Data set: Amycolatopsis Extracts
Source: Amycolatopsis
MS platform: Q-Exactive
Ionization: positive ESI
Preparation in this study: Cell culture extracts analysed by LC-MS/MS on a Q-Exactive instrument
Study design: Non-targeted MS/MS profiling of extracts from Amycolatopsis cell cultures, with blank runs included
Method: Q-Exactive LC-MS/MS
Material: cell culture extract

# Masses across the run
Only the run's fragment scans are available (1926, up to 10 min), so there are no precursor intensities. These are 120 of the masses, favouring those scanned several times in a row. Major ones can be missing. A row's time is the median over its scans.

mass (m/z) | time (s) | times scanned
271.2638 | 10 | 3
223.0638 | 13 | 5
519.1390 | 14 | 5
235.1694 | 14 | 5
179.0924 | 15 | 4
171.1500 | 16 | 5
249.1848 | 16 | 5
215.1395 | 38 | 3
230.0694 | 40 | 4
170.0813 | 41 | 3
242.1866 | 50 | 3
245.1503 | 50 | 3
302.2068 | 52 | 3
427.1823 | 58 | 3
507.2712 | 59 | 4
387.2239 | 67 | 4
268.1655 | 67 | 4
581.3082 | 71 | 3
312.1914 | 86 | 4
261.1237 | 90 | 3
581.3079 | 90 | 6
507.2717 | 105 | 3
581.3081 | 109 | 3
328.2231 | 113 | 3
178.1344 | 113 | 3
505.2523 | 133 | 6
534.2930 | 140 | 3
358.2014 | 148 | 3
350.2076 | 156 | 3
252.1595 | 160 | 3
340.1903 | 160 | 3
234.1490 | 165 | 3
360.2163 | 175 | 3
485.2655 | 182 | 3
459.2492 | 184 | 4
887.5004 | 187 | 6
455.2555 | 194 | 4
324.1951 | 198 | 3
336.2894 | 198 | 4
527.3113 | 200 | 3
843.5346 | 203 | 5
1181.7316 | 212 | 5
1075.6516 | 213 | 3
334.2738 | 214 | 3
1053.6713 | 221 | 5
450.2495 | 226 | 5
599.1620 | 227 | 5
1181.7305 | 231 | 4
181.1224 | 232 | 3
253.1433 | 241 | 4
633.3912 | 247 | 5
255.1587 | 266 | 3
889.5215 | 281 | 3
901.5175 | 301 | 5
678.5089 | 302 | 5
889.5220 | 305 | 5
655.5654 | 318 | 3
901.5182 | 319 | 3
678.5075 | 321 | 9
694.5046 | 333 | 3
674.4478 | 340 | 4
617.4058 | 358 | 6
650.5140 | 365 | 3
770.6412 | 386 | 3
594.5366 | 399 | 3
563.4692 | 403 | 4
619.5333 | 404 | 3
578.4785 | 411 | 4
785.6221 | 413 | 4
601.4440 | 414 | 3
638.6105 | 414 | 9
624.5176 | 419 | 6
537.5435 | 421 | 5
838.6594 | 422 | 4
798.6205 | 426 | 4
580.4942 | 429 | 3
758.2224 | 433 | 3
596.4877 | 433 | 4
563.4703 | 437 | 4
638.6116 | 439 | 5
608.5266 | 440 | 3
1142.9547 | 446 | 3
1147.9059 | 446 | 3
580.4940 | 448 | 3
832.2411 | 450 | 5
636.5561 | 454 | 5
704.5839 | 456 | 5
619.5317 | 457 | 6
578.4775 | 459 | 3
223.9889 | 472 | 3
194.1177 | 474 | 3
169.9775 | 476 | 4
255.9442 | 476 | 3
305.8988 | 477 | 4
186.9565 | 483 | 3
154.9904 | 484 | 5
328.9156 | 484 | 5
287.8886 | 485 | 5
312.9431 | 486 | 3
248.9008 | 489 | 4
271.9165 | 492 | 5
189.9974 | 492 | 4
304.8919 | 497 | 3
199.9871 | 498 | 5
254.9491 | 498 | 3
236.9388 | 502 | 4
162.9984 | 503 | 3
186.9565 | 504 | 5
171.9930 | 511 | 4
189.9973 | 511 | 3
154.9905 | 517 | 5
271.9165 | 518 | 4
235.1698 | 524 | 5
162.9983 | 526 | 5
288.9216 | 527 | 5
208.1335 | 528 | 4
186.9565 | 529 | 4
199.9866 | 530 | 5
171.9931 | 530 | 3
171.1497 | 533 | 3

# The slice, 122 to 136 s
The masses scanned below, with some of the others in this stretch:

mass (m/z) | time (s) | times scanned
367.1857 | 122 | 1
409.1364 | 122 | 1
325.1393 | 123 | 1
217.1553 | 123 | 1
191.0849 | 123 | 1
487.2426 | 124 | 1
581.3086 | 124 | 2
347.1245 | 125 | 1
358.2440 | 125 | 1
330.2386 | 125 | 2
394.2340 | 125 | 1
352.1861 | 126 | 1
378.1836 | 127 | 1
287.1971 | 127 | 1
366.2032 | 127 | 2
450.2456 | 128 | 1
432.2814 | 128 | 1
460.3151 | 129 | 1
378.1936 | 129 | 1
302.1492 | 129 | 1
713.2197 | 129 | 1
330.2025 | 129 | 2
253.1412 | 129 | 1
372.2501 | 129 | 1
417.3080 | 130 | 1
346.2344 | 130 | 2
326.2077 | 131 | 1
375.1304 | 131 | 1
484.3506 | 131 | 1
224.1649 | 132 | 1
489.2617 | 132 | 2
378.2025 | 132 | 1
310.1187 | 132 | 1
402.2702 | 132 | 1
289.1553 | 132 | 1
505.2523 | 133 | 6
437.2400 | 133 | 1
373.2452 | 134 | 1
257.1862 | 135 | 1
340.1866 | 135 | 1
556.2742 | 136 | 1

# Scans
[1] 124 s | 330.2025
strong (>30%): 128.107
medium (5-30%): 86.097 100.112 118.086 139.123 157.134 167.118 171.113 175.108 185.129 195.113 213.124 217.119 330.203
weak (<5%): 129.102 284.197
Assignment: Ion C15H28N3O5+, likely [M+H]+ of C15H27N3O5; structure open.
Peak assignments:
  86.097 C5H12N+
  100.112 C6H14N+
  118.086 C5H12NO2+
  128.107 C7H14NO+
  139.123 C8H15N2+
  157.134 C8H17N2O+
  167.118 C9H15N2O+
  171.113 C8H15N2O2+
  175.108 C7H15N2O3+
  185.129 C9H17N2O2+
  195.113 C10H15N2O2+
  213.124 C10H17N2O3+
  217.119 C9H17N2O4+
  284.197 C14H26N3O3+
  330.203 precursor

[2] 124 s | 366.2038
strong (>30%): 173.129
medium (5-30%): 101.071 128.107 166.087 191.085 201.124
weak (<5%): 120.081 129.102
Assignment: [M+H]+ of C18H27N3O5; a weak lead is Thr-Val-Phe, CC(C)C(NC(=O)C(N)C(C)O)C(=O)NC(Cc1ccccc1)C(=O)O or something close to it.
Peak assignments:
  101.071 C4H9N2O+
  120.081 C8H10N+
  128.107 C7H14NO+
  129.102 C6H13N2O+
  166.087 C9H12NO2+
  173.129 C8H17N2O2+
  191.085 C15H11+
  201.124 C9H17N2O3+

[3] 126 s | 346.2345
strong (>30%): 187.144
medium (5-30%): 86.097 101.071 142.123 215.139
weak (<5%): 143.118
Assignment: [M+H]+ of C16H31N3O5; a weak lead is Thr-Ile-Leu, CCC(C)C(NC(=O)C(N)C(C)O)C(=O)NC(CC(C)C)C(=O)O or something close to it.
Peak assignments:
  86.097 C5H12N+
  101.071 C4H9N2O+
  142.123 C8H16NO+
  143.118 C7H15N2O+
  187.144 C9H19N2O2+
  215.139 C10H19N2O3+
Possible structures for C16H31N3O5 [M+H]+ (probability):
  Thr-Ile-Leu, CCC(C)C(NC(=O)C(N)C(C)O)C(=O)NC(CC(C)C)C(=O)O, p=0.09
  Thr-Ile-Ile, CCC(C)C(NC(=O)C(NC(=O)C(N)C(C)O)C(C)CC)C(=O)O, p=0.05
  Thr-Leu-Leu, CC(C)CC(NC(=O)C(CC(C)C)NC(=O)C(N)C(C)O)C(=O)O, p=0.05
  Thr-Leu-Ile, CCC(C)C(NC(=O)C(CC(C)C)NC(=O)C(N)C(C)O)C(=O)O, p=0.04
  other, p=0.77

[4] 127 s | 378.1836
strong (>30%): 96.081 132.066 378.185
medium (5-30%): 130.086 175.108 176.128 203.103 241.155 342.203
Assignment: Low-mass fragments fit 132.066 C5H10NO3+, 96.081 C6H10N+.

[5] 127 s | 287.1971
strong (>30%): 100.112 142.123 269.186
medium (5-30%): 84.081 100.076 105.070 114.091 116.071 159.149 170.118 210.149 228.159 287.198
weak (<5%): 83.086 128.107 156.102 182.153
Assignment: Ion C14H27N2O4+, likely [M+H]+ of C14H26N2O4; structure open.
Peak assignments:
  83.086 C6H11+
  84.081 C5H10N+
  100.076 C5H10NO+
  100.112 C6H14N+
  105.070 C8H9+
  114.091 C6H12NO+
  116.071 C5H10NO2+
  128.107 C7H14NO+
  142.123 C8H16NO+
  156.102 C8H14NO2+
  159.149 C8H19N2O+
  170.118 C9H16NO2+
  210.149 C12H20NO2+
  228.159 C12H22NO3+
  269.186 C14H25N2O3+
  287.198 precursor
Possible structures for C14H26N2O4 [M+H]+ (probability):
  CC(=O)NCCCCCCNC(=O)CCCCC(=O)O (in silico), p=0.17
  other, p=0.83

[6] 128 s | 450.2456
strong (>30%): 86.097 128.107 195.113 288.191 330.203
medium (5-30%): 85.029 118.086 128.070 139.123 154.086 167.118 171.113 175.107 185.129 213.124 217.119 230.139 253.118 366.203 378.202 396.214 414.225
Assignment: Neutral losses: 2 H2O to 414.225, 3 H2O to 396.214, C6H10O5 to 288.191. Low-mass fragments fit 139.123 C8H15N2+, 118.086 C5H12NO2+, 86.097 C5H12N+, 85.029 C4H5O2+. Formula candidates: C19H36N3O9+ 0.11.

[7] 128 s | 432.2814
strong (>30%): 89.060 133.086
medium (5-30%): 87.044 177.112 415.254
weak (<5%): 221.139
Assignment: Likely Nonaethylene glycol, OCCOCCOCCOCCOCCOCCOCCOCCOCCO (C18H38O10, [M+NH4]+). Class: Organooxygen compounds.
Peak assignments:
  87.044 C4H7O2+
  89.060 C4H9O2+ from *CCOCCO
  133.086 C6H13O3+ from *CCOCCOCCO
  177.112 C8H17O4+ from *CCOCCOCCOCCO
  415.254 C18H39O10+
Possible structures for C18H38O10 [M+NH4]+ (probability):
  Nonaethylene glycol, OCCOCCOCCOCCOCCOCCOCCOCCOCCO, p=0.88
  other, p=0.12

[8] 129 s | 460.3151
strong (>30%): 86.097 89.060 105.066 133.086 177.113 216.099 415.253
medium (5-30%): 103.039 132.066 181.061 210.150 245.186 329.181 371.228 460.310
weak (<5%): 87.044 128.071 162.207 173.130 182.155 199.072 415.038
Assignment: Tentative composition C20H46NO10+.
Peak assignments:
  87.044 C4H7O2+
  89.060 C4H9O2+
  103.039 C4H7O3+
  133.086 C6H13O3+
  177.113 C8H17O4+
  210.150 C12H20NO2+
  329.181 C13H29O9+
  371.228 C16H35O9+
  415.253 C18H39O10+
  460.310 precursor

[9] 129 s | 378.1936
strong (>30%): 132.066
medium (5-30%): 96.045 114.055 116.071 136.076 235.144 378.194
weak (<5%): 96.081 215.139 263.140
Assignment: Low-mass fragments fit 132.066 C5H10NO3+, 116.071 C5H10NO2+, 114.055 C5H8NO2+.

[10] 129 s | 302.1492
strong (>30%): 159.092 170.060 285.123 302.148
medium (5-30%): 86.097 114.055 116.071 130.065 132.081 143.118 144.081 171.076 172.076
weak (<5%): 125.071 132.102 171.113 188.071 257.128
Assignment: Tentative: trp-pro (C16H19N3O3, [M+H]+), NC(Cc1c[nH]c2ccccc12)C(=O)N1CCCC1C(=O)O, or a close isomer.
Peak assignments:
  132.081 C9H10N+
  144.081 C10H10N+
  159.092 C10H11N2+
  170.060 C11H8NO+
  257.128 C15H17N2O2+
  285.123 C16H17N2O3+
  302.148 precursor

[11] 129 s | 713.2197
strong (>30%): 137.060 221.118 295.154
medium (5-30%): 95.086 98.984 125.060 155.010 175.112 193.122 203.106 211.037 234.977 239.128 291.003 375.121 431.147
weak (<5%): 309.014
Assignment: Formula only (level 4): C25H46O19P2, [M+H]+.
Peak assignments:
  95.086 C7H11+
  98.984 H4O4P+
  125.060 C7H9O2+
  137.060 C8H9O2+
  155.010 C3H8O5P+
  175.112 C12H15O+
  193.122 C12H17O2+
  203.106 C13H15O2+
  211.037 C6H12O6P+
  221.118 C13H17O3+
  234.977 C3H9O8P2+
  239.128 C13H19O4+
  291.003 C6H13O9P2+
  295.154 C16H23O5+
  309.014 C6H15O10P2+
  431.147 C12H33O12P2+

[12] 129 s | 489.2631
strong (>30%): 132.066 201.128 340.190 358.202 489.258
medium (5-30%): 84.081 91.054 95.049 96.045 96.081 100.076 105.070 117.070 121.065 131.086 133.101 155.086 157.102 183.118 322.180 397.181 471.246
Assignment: Ion C26H37N2O7+, likely [M+H]+ of C26H36N2O7; structure open.
Peak assignments:
  84.081 C5H10N+
  91.054 C7H7+
  95.049 C6H7O+
  96.045 C5H6NO+
  96.081 C6H10N+
  100.076 C5H10NO+
  105.070 C8H9+
  117.070 C9H9+
  121.065 C8H9O+
  131.086 C10H11+
  132.066 C5H10NO3+
  133.101 C10H13+
  155.086 C12H11+
  157.102 C12H13+
  183.118 C14H15+
  201.128 C14H17O+
  322.180 C21H24NO2+
  340.190 C21H26NO3+
  358.202 C21H28NO4+
  489.258 precursor
Possible structures for C26H38N2O8 [M+H-H2O]+ (probability):
  Macrotermycin C, CC1CNC(=O)C=CC=CC(C)(O)C(OC2OCC(O)C(O)C2N)C=CC=CC=CC=CC(O)C1O, p=0.10
  other, p=0.90

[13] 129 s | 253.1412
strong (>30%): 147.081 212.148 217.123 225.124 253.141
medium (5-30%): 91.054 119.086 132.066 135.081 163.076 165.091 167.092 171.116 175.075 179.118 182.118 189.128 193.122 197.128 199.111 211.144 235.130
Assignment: Tentative composition C12H22NaO4+. This scan alone may not settle the call.

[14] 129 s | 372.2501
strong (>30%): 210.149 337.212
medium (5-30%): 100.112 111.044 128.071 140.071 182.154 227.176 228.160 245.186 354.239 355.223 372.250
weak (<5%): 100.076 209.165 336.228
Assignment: Composition C18H34N3O5+; not identified further. Class: Fatty Acyls.
Peak assignments:
  100.076 C5H10NO+
  100.112 C6H14N+
  111.044 C6H7O2+
  128.071 C6H10NO2+
  140.071 C7H10NO2+
  182.154 C11H20NO+
  209.165 C12H21N2O+
  210.149 C12H20NO2+
  227.176 C12H23N2O2+
  228.160 C12H22NO3+
  245.186 C12H25N2O3+
  337.212 C18H29N2O4+
  354.239 C18H32N3O4+
  355.223 C18H31N2O5+
  372.250 precursor

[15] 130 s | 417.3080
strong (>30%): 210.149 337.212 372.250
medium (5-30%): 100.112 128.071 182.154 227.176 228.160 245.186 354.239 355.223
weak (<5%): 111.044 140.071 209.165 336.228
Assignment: Neutral losses: C2H7N to 372.250. Low-mass fragments fit 100.112 C6H14N+. Formula candidates: C20H41N4O5+ 0.10.

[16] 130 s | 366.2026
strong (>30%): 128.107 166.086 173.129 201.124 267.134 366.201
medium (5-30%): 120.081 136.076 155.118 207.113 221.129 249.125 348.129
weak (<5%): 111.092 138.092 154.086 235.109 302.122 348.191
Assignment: Ion C18H28N3O5+, likely [M+H]+ of C18H27N3O5; structure open.
Peak assignments:
  120.081 C8H10N+
  128.107 C7H14NO+
  136.076 C8H10NO+
  138.092 C8H12NO+
  155.118 C8H15N2O+
  166.086 C9H12NO2+
  173.129 C8H17N2O2+
  201.124 C9H17N2O3+
  207.113 C11H15N2O2+
  221.129 C12H17N2O2+
  249.125 C13H17N2O3+
  267.134 C13H19N2O4+
  366.201 precursor
Possible structures for C18H27N3O5 [M+H]+ (probability):
  Val-Thr-Phe, CC(C)C(N)C(=O)NC(C(=O)NC(Cc1ccccc1)C(=O)O)C(C)O, p=0.44
  other, p=0.56

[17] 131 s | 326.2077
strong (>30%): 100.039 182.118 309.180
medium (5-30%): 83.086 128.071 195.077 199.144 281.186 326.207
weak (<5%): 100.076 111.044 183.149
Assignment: Composition C16H28N3O4+; not identified further. Class: Carboxylic acids and derivatives.
Peak assignments:
  83.086 C6H11+
  100.039 C4H6NO2+
  128.071 C6H10NO2+
  182.118 C10H16NO2+
  195.077 C9H11N2O3+
  199.144 C10H19N2O2+
  281.186 C15H25N2O3+
  309.180 C16H25N2O4+
  326.207 precursor

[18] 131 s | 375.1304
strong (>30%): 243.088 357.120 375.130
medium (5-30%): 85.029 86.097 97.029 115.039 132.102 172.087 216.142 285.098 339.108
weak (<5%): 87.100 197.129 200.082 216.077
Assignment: Ion C17H19N4O6+, likely [M+H]+ of C17H18N4O6; structure open.
Peak assignments:
  85.029 C4H5O2+
  86.097 C5H12N+
  97.029 C5H5O2+
  115.039 C5H7O3+
  172.087 C10H10N3+
  243.088 C12H11N4O2+
  285.098 C14H13N4O3+
  339.108 C17H15N4O4+
  357.120 C17H17N4O5+
  375.130 precursor

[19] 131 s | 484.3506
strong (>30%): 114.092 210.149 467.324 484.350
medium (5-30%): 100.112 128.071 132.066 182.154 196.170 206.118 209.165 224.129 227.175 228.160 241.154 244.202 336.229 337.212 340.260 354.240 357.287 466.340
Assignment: Ion C24H46N5O5+, likely [M+H]+ of C24H45N5O5; structure open.
Peak assignments:
  100.112 C6H14N+
  114.092 C6H12NO+
  128.071 C6H10NO2+
  132.066 C5H10NO3+
  182.154 C11H20NO+
  196.170 C12H22NO+
  206.118 C12H16NO2+
  209.165 C12H21N2O+
  210.149 C12H20NO2+
  224.129 C12H18NO3+
  227.175 C12H23N2O2+
  228.160 C12H22NO3+
  241.154 C12H21N2O3+
  244.202 C12H26N3O2+
  336.229 C18H30N3O3+
  337.212 C18H29N2O4+
  340.260 C18H34N3O3+
  354.240 C18H32N3O4+
  357.287 C18H37N4O3+
  466.340 C24H44N5O4+
  467.324 C24H43N4O5+
  484.350 precursor

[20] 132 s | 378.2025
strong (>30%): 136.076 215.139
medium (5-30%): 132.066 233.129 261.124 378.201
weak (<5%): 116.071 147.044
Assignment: Likely Tyr-Pro-Val, CC(C)C(NC(=O)C1CCCN1C(=O)C(N)Cc1ccc(O)cc1)C(=O)O or a close isomer (C19H27N3O5, [M+H]+).
Peak assignments:
  116.071 C5H10NO2+
  132.066 C5H10NO3+
  136.076 C8H10NO+
  147.044 C9H7O2+
  215.139 C10H19N2O3+
  233.129 C13H17N2O2+
  261.124 C14H17N2O3+
  378.201 precursor

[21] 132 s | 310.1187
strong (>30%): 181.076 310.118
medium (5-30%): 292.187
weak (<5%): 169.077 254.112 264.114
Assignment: Tentative composition C17H16N3O3+.
Peak assignments:
  181.076 C12H9N2+
  264.114 C16H14N3O+
  310.118 precursor

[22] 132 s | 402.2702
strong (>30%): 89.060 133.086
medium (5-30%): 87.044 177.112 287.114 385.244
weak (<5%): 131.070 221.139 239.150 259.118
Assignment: Ion C17H40NO9+, likely [M+NH4]+ of C17H36O9; structure open. Class: Organooxygen compounds.
Peak assignments:
  87.044 C4H7O2+
  89.060 C4H9O2+
  131.070 C6H11O3+
  133.086 C6H13O3+
  177.112 C8H17O4+
  385.244 C17H37O9+
Possible structures for C17H36O9 [M+NH4]+ (probability):
  COCCOCCOCCOCCOCCOCCOCCOCCO, p=0.23
  OCCOCCOCCOCCCOCCOCCOCCOCCO (in silico), p=0.06
  OCCOCCOCCCOCCOCCOCCOCCOCCO (in silico), p=0.03
  other, p=0.68

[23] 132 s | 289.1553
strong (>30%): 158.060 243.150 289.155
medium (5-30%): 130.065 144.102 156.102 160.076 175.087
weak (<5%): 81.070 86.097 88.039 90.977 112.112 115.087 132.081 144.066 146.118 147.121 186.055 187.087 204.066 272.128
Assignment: Ion C16H21N2O3+, likely [M+H]+ of C16H20N2O3; structure open. Class: Carboxylic acids and derivatives.
Peak assignments:
  86.097 C5H12N+
  88.039 C3H6NO2+
  112.112 C7H14N+
  130.065 C9H8N+
  144.102 C7H14NO2+
  146.118 C7H16NO2+
  156.102 C8H14NO2+
  158.060 C10H8NO+
  160.076 C10H10NO+
  175.087 C10H11N2O+
  186.055 C11H8NO2+
  187.087 C11H11N2O+
  204.066 C11H10NO3+
  243.150 C15H19N2O+
  272.128 C16H18NO3+
  289.155 precursor

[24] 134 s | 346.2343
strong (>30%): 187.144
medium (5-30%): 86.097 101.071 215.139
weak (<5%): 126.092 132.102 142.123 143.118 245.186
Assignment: [M+H]+ of C16H31N3O5; a weak lead is Thr-Ile-Leu, CCC(C)C(NC(=O)C(N)C(C)O)C(=O)NC(CC(C)C)C(=O)O or something close to it.
Peak assignments:
  86.097 C5H12N+
  101.071 C4H9N2O+
  143.118 C7H15N2O+
  187.144 C9H19N2O2+
  215.139 C10H19N2O3+
Possible structures for C16H31N3O5 [M+H]+ (probability):
  Thr-Ile-Leu, CCC(C)C(NC(=O)C(N)C(C)O)C(=O)NC(CC(C)C)C(=O)O, p=0.09
  Thr-Ile-Ile, CCC(C)C(NC(=O)C(NC(=O)C(N)C(C)O)C(C)CC)C(=O)O, p=0.05
  Thr-Leu-Leu, CC(C)CC(NC(=O)C(CC(C)C)NC(=O)C(N)C(C)O)C(=O)O, p=0.05
  Thr-Leu-Ile, CCC(C)C(NC(=O)C(CC(C)C)NC(=O)C(N)C(C)O)C(=O)O, p=0.04
  other, p=0.77

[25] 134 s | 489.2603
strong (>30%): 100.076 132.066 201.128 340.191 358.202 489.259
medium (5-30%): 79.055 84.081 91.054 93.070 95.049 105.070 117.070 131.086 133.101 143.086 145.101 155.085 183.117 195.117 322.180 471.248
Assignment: Composition C26H37N2O7+; not identified further.
Peak assignments:
  79.055 C6H7+
  84.081 C5H10N+
  91.054 C7H7+
  93.070 C7H9+
  95.049 C6H7O+
  100.076 C5H10NO+
  105.070 C8H9+
  117.070 C9H9+
  131.086 C10H11+
  132.066 C5H10NO3+
  133.101 C10H13+
  143.086 C11H11+
  145.101 C11H13+
  155.085 C12H11+
  183.117 C14H15+
  195.117 C15H15+
  201.128 C14H17O+
  322.180 C21H24NO2+
  340.191 C21H26NO3+
  358.202 C21H28NO4+
  471.248 C26H35N2O6+
  489.259 precursor
Possible structures for C26H38N2O8 [M+H-H2O]+ (probability):
  Macrotermycin D, CC1CNC(=O)C2C3C=CC(C)(O)C(OC4OCC(O)C(O)C4N)C=CC=CC3C=CC2C(O)C1O, p=0.24
  Macrotermycin C, CC1CNC(=O)C=CC=CC(C)(O)C(OC2OCC(O)C(O)C2N)C=CC=CC=CC=CC(O)C1O, p=0.08
  other, p=0.68

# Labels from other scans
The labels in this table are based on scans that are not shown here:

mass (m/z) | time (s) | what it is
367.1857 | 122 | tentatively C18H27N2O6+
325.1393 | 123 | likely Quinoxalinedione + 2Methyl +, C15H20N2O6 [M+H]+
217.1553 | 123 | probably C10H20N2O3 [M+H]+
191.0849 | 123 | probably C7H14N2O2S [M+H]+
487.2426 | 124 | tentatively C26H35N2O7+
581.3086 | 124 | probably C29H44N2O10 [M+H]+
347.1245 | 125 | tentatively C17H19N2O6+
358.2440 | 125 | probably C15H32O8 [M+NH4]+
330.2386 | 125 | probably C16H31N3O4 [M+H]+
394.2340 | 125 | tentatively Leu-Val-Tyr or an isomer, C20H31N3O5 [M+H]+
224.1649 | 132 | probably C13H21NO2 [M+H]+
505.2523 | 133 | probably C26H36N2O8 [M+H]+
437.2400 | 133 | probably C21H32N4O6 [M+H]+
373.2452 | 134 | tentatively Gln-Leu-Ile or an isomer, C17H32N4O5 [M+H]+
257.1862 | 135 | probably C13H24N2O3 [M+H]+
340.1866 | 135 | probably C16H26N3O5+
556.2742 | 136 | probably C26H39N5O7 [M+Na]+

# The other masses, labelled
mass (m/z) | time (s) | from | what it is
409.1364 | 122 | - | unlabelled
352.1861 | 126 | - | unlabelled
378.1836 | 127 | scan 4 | unlabelled
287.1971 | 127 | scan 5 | probably C14H26N2O4 [M+H]+
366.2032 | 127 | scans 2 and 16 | tentatively Thr-Val-Phe or an isomer, C18H27N3O5 [M+H]+
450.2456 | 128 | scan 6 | unlabelled
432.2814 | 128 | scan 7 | likely Nonaethylene glycol, C18H38O10 [M+NH4]+, usually a lab contaminant
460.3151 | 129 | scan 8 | tentatively C20H46NO10+
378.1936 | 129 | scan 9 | unlabelled
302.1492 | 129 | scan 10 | tentatively trp-pro or an isomer, C16H19N3O3 [M+H]+
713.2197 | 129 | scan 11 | probably C25H46O19P2 [M+H]+
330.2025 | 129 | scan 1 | probably C15H27N3O5 [M+H]+
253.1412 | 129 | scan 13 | tentatively C12H22NaO4+
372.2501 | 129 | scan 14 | C18H34N3O5+
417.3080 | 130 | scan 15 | unlabelled
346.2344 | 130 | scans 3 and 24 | tentatively Thr-Ile-Leu or an isomer, C16H31N3O5 [M+H]+
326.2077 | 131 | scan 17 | C16H28N3O4+
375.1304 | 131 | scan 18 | probably C17H18N4O6 [M+H]+
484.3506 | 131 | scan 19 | probably C24H45N5O5 [M+H]+
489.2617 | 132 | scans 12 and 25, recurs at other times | probably C26H36N2O7 [M+H]+ (perhaps background, or a peak's tail)
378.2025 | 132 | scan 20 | likely Tyr-Pro-Val or an isomer, C19H27N3O5 [M+H]+
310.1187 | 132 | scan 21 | tentatively C17H16N3O3+
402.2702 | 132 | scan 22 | probably C17H36O9 [M+NH4]+
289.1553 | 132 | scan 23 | probably C16H20N2O3 [M+H]+